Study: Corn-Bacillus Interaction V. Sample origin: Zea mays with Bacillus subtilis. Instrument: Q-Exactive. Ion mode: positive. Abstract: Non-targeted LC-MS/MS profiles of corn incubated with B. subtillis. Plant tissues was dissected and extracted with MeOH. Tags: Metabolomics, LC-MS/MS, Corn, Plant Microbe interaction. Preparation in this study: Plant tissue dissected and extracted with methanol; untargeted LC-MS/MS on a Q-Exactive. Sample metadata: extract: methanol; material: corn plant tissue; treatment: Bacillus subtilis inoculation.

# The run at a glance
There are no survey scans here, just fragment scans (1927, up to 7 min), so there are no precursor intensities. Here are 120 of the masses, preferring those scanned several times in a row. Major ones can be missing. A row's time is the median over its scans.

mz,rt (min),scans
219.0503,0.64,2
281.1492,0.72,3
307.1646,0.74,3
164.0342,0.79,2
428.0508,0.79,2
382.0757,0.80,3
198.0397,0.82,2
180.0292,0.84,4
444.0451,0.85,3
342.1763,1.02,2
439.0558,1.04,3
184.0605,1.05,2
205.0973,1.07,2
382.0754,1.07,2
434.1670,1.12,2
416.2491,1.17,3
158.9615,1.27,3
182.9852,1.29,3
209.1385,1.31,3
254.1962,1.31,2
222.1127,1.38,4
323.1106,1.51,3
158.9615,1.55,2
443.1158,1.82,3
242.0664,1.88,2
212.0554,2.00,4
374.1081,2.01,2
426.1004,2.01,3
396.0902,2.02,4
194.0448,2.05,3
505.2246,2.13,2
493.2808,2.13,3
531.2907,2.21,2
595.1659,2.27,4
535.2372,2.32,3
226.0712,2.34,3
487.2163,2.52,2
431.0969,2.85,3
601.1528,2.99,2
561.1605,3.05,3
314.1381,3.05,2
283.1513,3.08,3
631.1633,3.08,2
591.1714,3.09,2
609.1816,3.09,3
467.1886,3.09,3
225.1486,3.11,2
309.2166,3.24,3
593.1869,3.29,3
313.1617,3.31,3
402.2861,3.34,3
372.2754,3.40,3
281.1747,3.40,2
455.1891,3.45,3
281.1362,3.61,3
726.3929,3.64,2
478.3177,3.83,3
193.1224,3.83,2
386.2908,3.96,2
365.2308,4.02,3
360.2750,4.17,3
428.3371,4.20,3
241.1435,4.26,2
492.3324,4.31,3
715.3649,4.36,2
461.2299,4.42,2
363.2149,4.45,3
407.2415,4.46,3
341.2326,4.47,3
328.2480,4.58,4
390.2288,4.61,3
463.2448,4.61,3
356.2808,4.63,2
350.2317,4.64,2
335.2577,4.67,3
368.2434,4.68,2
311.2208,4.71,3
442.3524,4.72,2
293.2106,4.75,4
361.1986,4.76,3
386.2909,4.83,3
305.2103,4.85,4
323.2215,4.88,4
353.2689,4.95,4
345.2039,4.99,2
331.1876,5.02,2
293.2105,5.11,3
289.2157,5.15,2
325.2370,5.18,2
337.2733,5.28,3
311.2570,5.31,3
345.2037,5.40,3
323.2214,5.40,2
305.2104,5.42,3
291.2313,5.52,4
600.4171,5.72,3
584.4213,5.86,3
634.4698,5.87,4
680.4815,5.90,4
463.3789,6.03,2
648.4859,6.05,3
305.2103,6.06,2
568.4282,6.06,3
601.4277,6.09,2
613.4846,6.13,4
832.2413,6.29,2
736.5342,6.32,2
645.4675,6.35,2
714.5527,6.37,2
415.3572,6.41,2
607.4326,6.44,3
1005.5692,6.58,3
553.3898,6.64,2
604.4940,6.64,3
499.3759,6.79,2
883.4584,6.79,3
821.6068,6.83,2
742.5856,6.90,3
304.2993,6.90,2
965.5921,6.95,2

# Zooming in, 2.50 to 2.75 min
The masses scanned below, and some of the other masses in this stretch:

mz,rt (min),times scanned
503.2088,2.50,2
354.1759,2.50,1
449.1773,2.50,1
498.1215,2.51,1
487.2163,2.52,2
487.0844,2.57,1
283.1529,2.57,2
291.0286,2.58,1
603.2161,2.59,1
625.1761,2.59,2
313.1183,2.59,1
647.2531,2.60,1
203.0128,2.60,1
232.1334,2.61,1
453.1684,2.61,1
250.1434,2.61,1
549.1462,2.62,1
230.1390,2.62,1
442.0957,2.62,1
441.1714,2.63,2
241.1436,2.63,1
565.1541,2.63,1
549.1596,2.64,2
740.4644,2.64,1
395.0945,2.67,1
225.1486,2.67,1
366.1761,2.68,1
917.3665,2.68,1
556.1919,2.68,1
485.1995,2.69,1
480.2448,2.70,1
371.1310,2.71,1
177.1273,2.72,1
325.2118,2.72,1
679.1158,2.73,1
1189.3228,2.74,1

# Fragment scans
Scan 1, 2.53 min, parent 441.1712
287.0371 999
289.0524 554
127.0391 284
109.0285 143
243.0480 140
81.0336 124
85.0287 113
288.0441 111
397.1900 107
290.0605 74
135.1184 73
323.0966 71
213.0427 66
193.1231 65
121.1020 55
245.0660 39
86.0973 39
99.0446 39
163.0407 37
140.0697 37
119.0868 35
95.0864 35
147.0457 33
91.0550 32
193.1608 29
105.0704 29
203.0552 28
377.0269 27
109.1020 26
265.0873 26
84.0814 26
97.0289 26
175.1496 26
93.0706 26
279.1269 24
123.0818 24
Low-mass fragments fit 109.0285 C6H5O2+, 85.0287 C4H5O2+.

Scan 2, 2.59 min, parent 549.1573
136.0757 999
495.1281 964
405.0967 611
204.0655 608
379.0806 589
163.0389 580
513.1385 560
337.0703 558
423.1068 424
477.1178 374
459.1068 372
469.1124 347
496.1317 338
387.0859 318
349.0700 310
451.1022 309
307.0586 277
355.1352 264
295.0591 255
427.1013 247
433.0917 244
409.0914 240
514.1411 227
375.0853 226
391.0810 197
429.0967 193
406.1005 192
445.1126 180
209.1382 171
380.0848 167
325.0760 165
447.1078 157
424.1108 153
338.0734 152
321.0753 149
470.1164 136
Likely formula C26H28O13 ([M+H]+, ion C26H29O13+).
Peak assignments:
  513.1385 C26H25O11+ (loss of 2 H2O)
  495.1281 C26H23O10+ (loss of 3 H2O)
  477.1178 C26H21O9+
  469.1124 C24H21O10+
  459.1068 C26H19O8+
  451.1022 C24H19O9+
  447.1078 C25H19O8+
  445.1126 C22H21O10+
  433.0917 C24H17O8+
  429.0967 C25H17O7+
  427.1013 C22H19O9+
  423.1068 C23H19O8+
  405.0967 C23H17O7+
  387.0859 C23H15O6+
  337.0703 C19H13O6+
  325.0760 C11H17O11+
  321.0753 C19H13O5+
  307.0586 C18H11O5+
  295.0591 C17H11O5+
  163.0389 C9H7O3+
Possible structures for C26H28O13 [M+H]+ (probability):
  CC1OC(c2c(O)c(C3OCC(O)C(O)C3O)c3oc(-c4ccc(O)cc4)cc(=O)c3c2O)C(O)C(O)C1O (in silico) (0.07)
  CC1OC(c2c(O)c(C3OCC(O)C(O)C3O)c(O)c3c(=O)cc(-c4ccc(O)cc4)oc23)C(O)C(O)C1O (in silico) (0.03)
  not listed (0.90)

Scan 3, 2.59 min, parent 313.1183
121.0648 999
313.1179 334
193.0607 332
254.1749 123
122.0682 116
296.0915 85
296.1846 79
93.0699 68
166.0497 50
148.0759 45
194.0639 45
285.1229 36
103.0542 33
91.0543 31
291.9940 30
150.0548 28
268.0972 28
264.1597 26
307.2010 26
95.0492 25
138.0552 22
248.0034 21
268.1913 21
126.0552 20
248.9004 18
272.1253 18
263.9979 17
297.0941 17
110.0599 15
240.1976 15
Likely formula C17H16N2O4 ([M+H]+, ion C17H17N2O4+). A better scan would help confirm this.
Peak assignments:
  313.1179 precursor
  296.0915 C17H14NO4+ (loss of NH3)
  193.0607 C9H9N2O3+
  166.0497 C8H8NO3+
  148.0759 C9H10NO+
  121.0648 C8H9O+
  93.0699 C7H9+
Possible structures (probability):
  O=C1COc2cc(C(=O)NC3CCCc4occc43)ccc2N1 as [M+H]+ (0.09)
  Miraxanthin-III, O=C(O)C1=CC(=CC=NCCc2ccc(O)cc2)CC(C(=O)O)N1 as [M+H-H2O]+ (0.04)
  O=C(C=Cc1ccc([N+](=O)[O-])cc1)NCCc1ccc(O)cc1 as [M+H]+ (0.03)
  not listed (0.84)

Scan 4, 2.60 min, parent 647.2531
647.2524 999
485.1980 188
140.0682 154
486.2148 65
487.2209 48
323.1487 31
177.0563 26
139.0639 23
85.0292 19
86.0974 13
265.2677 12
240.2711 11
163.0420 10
Best ion formula, uncertain: C27H44NaO16+. A better scan would help confirm this.

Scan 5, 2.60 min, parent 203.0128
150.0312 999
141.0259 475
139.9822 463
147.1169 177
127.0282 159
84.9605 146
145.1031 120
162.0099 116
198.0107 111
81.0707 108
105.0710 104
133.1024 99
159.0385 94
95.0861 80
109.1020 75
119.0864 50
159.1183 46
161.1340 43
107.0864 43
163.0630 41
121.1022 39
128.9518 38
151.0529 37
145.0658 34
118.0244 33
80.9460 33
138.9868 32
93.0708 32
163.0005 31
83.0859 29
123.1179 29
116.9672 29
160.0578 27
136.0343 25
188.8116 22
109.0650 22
Not annotated.

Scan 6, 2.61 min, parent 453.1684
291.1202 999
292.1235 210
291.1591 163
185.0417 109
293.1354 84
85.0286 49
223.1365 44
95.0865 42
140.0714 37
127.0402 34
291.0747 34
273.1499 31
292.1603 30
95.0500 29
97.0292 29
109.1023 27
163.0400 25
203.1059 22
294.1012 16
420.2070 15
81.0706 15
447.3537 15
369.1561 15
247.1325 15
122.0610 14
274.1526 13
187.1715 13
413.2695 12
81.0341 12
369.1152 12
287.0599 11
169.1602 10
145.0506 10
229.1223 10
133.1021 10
Ranked ion formulas (unconfirmed): C21H29N2O7S+, score 0.30.

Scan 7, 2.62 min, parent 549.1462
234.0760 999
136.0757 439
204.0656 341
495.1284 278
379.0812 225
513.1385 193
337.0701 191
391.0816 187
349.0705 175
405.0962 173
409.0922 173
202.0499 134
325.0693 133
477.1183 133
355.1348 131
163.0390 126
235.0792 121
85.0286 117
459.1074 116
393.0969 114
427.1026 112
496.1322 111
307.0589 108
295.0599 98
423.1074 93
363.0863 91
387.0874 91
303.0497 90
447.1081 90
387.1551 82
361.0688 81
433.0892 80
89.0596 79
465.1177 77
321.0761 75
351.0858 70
Low-mass fragments fit 89.0596 C4H9O2+, 85.0286 C4H5O2+.

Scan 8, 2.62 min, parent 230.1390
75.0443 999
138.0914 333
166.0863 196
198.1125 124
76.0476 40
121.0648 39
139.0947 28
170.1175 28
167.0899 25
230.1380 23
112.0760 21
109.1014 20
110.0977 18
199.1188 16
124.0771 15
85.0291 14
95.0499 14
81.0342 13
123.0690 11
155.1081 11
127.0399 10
Likely formula C11H19NO4 ([M+H]+, ion C11H20NO4+).
Peak assignments:
  230.1380 precursor
  198.1125 C10H16NO3+ (loss of CH4O)
  166.0863 C9H12NO2+
  138.0914 C8H12NO+ (loss of C3H8O3)
  75.0443 C3H7O2+

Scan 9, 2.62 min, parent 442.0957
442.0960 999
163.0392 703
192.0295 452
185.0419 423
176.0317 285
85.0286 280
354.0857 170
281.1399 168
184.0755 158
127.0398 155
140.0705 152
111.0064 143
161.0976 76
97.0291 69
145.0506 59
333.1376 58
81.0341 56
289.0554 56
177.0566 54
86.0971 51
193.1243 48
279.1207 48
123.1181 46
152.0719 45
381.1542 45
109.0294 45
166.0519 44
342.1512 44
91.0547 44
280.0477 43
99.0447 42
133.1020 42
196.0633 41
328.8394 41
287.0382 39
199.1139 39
Best ion formula, uncertain: C16H21NNaO12+.
Peak assignments:
  442.0960 precursor
  289.0554 C11H13O9+
  279.1207 C13H20NaO5+
  192.0295 C9H6NO4+
  185.0419 C6H10NaO5+
  184.0755 C12H10NO+
  176.0317 C7H7NNaO3+
  163.0392 C9H7O3+
  140.0705 C7H10NO2+
  127.0398 C6H7O3+
  109.0294 C6H5O2+
  99.0447 C5H7O2+
  97.0291 C5H5O2+
  91.0547 C7H7+
  86.0971 C5H12N+
  85.0286 C4H5O2+
  81.0341 C5H5O+

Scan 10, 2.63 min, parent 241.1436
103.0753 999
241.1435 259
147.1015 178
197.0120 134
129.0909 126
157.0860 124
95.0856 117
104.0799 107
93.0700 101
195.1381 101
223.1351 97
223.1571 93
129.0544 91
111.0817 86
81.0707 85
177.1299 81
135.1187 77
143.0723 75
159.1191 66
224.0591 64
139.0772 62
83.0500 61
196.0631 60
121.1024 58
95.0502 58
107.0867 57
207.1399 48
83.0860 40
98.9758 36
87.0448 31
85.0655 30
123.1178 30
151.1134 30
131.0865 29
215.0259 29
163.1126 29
Best ion formula, uncertain: C13H21O4+.
Peak assignments:
  241.1435 precursor
  195.1381 C12H19O2+ (loss of CH2O2)
  157.0860 C8H13O3+ (loss of C5H8O)
  147.1015 C7H15O3+ (loss of C6H6O)
  129.0909 C7H13O2+
  129.0544 C6H9O3+
  103.0753 C5H11O2+
  95.0856 C7H11+
  93.0700 C7H9+
  83.0860 C6H11+
  83.0500 C5H7O+
  81.0707 C6H9+

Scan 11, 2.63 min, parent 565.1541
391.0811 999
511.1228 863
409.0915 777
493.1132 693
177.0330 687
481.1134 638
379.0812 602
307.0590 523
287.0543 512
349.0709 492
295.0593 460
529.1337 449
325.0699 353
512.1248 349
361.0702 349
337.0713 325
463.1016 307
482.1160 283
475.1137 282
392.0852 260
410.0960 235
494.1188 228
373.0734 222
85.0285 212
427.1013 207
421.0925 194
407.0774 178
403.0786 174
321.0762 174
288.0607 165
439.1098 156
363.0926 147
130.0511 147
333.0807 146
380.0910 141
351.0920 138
Composition C26H29O14+; not identified further.
Peak assignments:
  529.1337 C26H25O12+ (loss of 2 H2O)
  511.1228 C26H23O11+ (loss of 3 H2O)
  493.1132 C26H21O10+
  481.1134 C25H21O10+
  463.1016 C25H19O9+
  439.1098 C16H23O14+
  427.1013 C22H19O9+
  421.0925 C23H17O8+
  380.0910 C21H16O7+•
  363.0926 C14H19O11+
  351.0920 C13H19O11+
  337.0713 C19H13O6+
  333.0807 C13H17O10+
  325.0699 C18H13O6+
  321.0762 C19H13O5+
  307.0590 C18H11O5+
  295.0593 C17H11O5+
  287.0543 C15H11O6+
  85.0285 C4H5O2+

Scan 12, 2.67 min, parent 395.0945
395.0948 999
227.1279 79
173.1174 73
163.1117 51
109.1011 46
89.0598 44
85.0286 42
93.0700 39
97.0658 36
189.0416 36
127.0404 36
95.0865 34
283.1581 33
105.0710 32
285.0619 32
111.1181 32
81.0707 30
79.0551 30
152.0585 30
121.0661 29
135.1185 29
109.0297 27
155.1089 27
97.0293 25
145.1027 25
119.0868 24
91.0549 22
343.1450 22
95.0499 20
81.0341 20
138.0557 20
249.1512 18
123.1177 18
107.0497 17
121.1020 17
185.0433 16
Best ion formula, uncertain: C16H20NaO10+.
Peak assignments:
  395.0948 precursor
  285.0619 C12H13O8+
  227.1279 C12H19O4+
  173.1174 C9H17O3+
  163.1117 C11H15O+
  123.1177 C9H15+
  109.1011 C8H13+
  107.0497 C7H7O+
  97.0293 C5H5O2+
  95.0865 C7H11+
  95.0499 C6H7O+
  93.0700 C7H9+
  91.0549 C7H7+
  89.0598 C4H9O2+
  85.0286 C4H5O2+
  81.0707 C6H9+
  81.0341 C5H5O+
  79.0551 C6H7+

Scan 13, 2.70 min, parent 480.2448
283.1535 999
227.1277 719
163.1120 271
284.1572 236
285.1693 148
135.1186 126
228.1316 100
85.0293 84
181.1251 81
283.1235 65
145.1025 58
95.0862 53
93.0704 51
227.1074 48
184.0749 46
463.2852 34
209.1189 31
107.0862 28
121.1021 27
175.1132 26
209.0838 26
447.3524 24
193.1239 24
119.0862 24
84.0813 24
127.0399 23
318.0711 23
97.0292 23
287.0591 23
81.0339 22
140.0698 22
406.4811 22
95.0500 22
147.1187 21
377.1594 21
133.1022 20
Best ion formula, uncertain: C21H38NO11+.
Peak assignments:
  285.1693 C15H25O5+
  283.1535 C15H23O5+
  227.1277 C12H19O4+
  227.1074 C15H15O2+
  184.0749 C12H10NO+
  163.1120 C11H15O+
  95.0862 C7H11+
  93.0704 C7H9+
  85.0293 C4H5O2+

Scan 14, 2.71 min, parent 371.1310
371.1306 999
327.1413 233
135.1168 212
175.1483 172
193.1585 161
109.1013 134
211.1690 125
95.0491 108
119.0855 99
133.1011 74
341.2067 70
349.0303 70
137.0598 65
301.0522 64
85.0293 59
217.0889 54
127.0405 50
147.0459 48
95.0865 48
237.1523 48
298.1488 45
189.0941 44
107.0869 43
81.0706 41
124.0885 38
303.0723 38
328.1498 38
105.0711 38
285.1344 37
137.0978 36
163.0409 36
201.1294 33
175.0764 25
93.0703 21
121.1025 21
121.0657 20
Precursor loses CO2 to 327.1413. Low-mass fragments fit 135.1168 C10H15+, 121.0657 C8H9O+, 119.0855 C9H11+, 109.1013 C8H13+, 95.0865 C7H11+, 93.0703 C7H9+, 85.0293 C4H5O2+, 81.0706 C6H9+.

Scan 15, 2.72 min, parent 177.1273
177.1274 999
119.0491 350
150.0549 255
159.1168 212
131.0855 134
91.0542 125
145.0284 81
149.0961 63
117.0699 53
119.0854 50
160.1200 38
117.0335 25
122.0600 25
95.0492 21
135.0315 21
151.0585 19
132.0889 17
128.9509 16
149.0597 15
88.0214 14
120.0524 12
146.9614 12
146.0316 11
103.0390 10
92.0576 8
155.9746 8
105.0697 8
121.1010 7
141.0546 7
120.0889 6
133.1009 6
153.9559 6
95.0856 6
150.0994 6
Likely formula C12H16O ([M+H]+, ion C12H17O+).
Peak assignments:
  177.1274 precursor
  159.1168 C12H15+ (loss of H2O)
  149.0961 C10H13O+ (loss of C2H4)
  131.0855 C10H11+ (loss of C2H6O)
  119.0854 C9H11+ (loss of C3H6O)
  119.0491 C8H7O+ (loss of C4H10)
  117.0699 C9H9+ (loss of C3H8O)
  95.0492 C6H7O+ (loss of C6H10)
  91.0542 C7H7+ (loss of C5H10O)

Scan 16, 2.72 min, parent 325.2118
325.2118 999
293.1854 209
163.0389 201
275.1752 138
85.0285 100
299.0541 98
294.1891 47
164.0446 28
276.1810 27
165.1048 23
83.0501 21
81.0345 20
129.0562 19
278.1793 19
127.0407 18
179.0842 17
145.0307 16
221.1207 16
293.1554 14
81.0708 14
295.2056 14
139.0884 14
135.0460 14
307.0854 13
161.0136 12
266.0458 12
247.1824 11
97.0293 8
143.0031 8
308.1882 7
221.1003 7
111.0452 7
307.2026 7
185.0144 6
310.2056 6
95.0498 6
Best ion formula, uncertain: C17H29N2O4+.
Peak assignments:
  325.2118 precursor
  293.1854 C16H25N2O3+ (loss of CH4O)
  275.1752 C16H23N2O2+
  163.0389 C9H7O3+
  85.0285 C4H5O2+
  83.0501 C5H7O+
  81.0708 C6H9+
  81.0345 C5H5O+

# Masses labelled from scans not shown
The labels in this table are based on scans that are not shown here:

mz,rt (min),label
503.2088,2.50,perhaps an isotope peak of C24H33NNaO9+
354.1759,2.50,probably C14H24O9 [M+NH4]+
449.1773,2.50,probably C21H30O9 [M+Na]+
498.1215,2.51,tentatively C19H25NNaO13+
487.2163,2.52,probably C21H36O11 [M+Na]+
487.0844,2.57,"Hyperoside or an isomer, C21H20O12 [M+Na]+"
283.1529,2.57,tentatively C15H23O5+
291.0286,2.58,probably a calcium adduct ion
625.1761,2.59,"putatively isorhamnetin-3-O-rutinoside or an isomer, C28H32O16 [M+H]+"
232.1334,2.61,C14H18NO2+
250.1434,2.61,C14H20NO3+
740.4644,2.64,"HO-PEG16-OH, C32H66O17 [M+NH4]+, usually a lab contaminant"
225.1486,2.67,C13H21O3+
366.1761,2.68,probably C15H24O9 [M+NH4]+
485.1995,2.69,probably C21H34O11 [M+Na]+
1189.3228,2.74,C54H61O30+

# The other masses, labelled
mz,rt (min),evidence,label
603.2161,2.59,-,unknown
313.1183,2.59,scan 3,probably C17H16N2O4 [M+H]+
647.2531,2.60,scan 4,tentatively C27H44NaO16+
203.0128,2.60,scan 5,unknown
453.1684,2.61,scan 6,unknown
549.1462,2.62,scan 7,unknown
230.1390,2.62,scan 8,probably C11H19NO4 [M+H]+
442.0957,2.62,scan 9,tentatively C16H21NNaO12+
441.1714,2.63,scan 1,unknown
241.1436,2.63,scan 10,tentatively C13H21O4+
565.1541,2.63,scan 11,C26H29O14+
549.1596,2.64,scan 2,probably C26H28O13 [M+H]+
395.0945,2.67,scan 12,tentatively C16H20NaO10+
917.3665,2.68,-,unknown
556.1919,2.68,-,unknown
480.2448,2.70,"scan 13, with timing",probably [M+NH4]+ of the molecule that gives 485.1995 (C21H34O11)
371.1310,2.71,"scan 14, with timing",probably [M+Na]+ of the molecule that gives 366.1761 (C15H24O9)
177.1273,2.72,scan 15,probably C12H16O [M+H]+
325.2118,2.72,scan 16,tentatively C17H29N2O4+
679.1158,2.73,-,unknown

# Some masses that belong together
- At 2.68 min, 2 masses probably come from one molecule, C15H24O9: 366.1761 [M+NH4]+ and 371.1310 [M+Na]+.
- At 2.69 min, 2 masses probably come from one molecule, C21H34O11: 485.1995 [M+Na]+ and 480.2448 [M+NH4]+.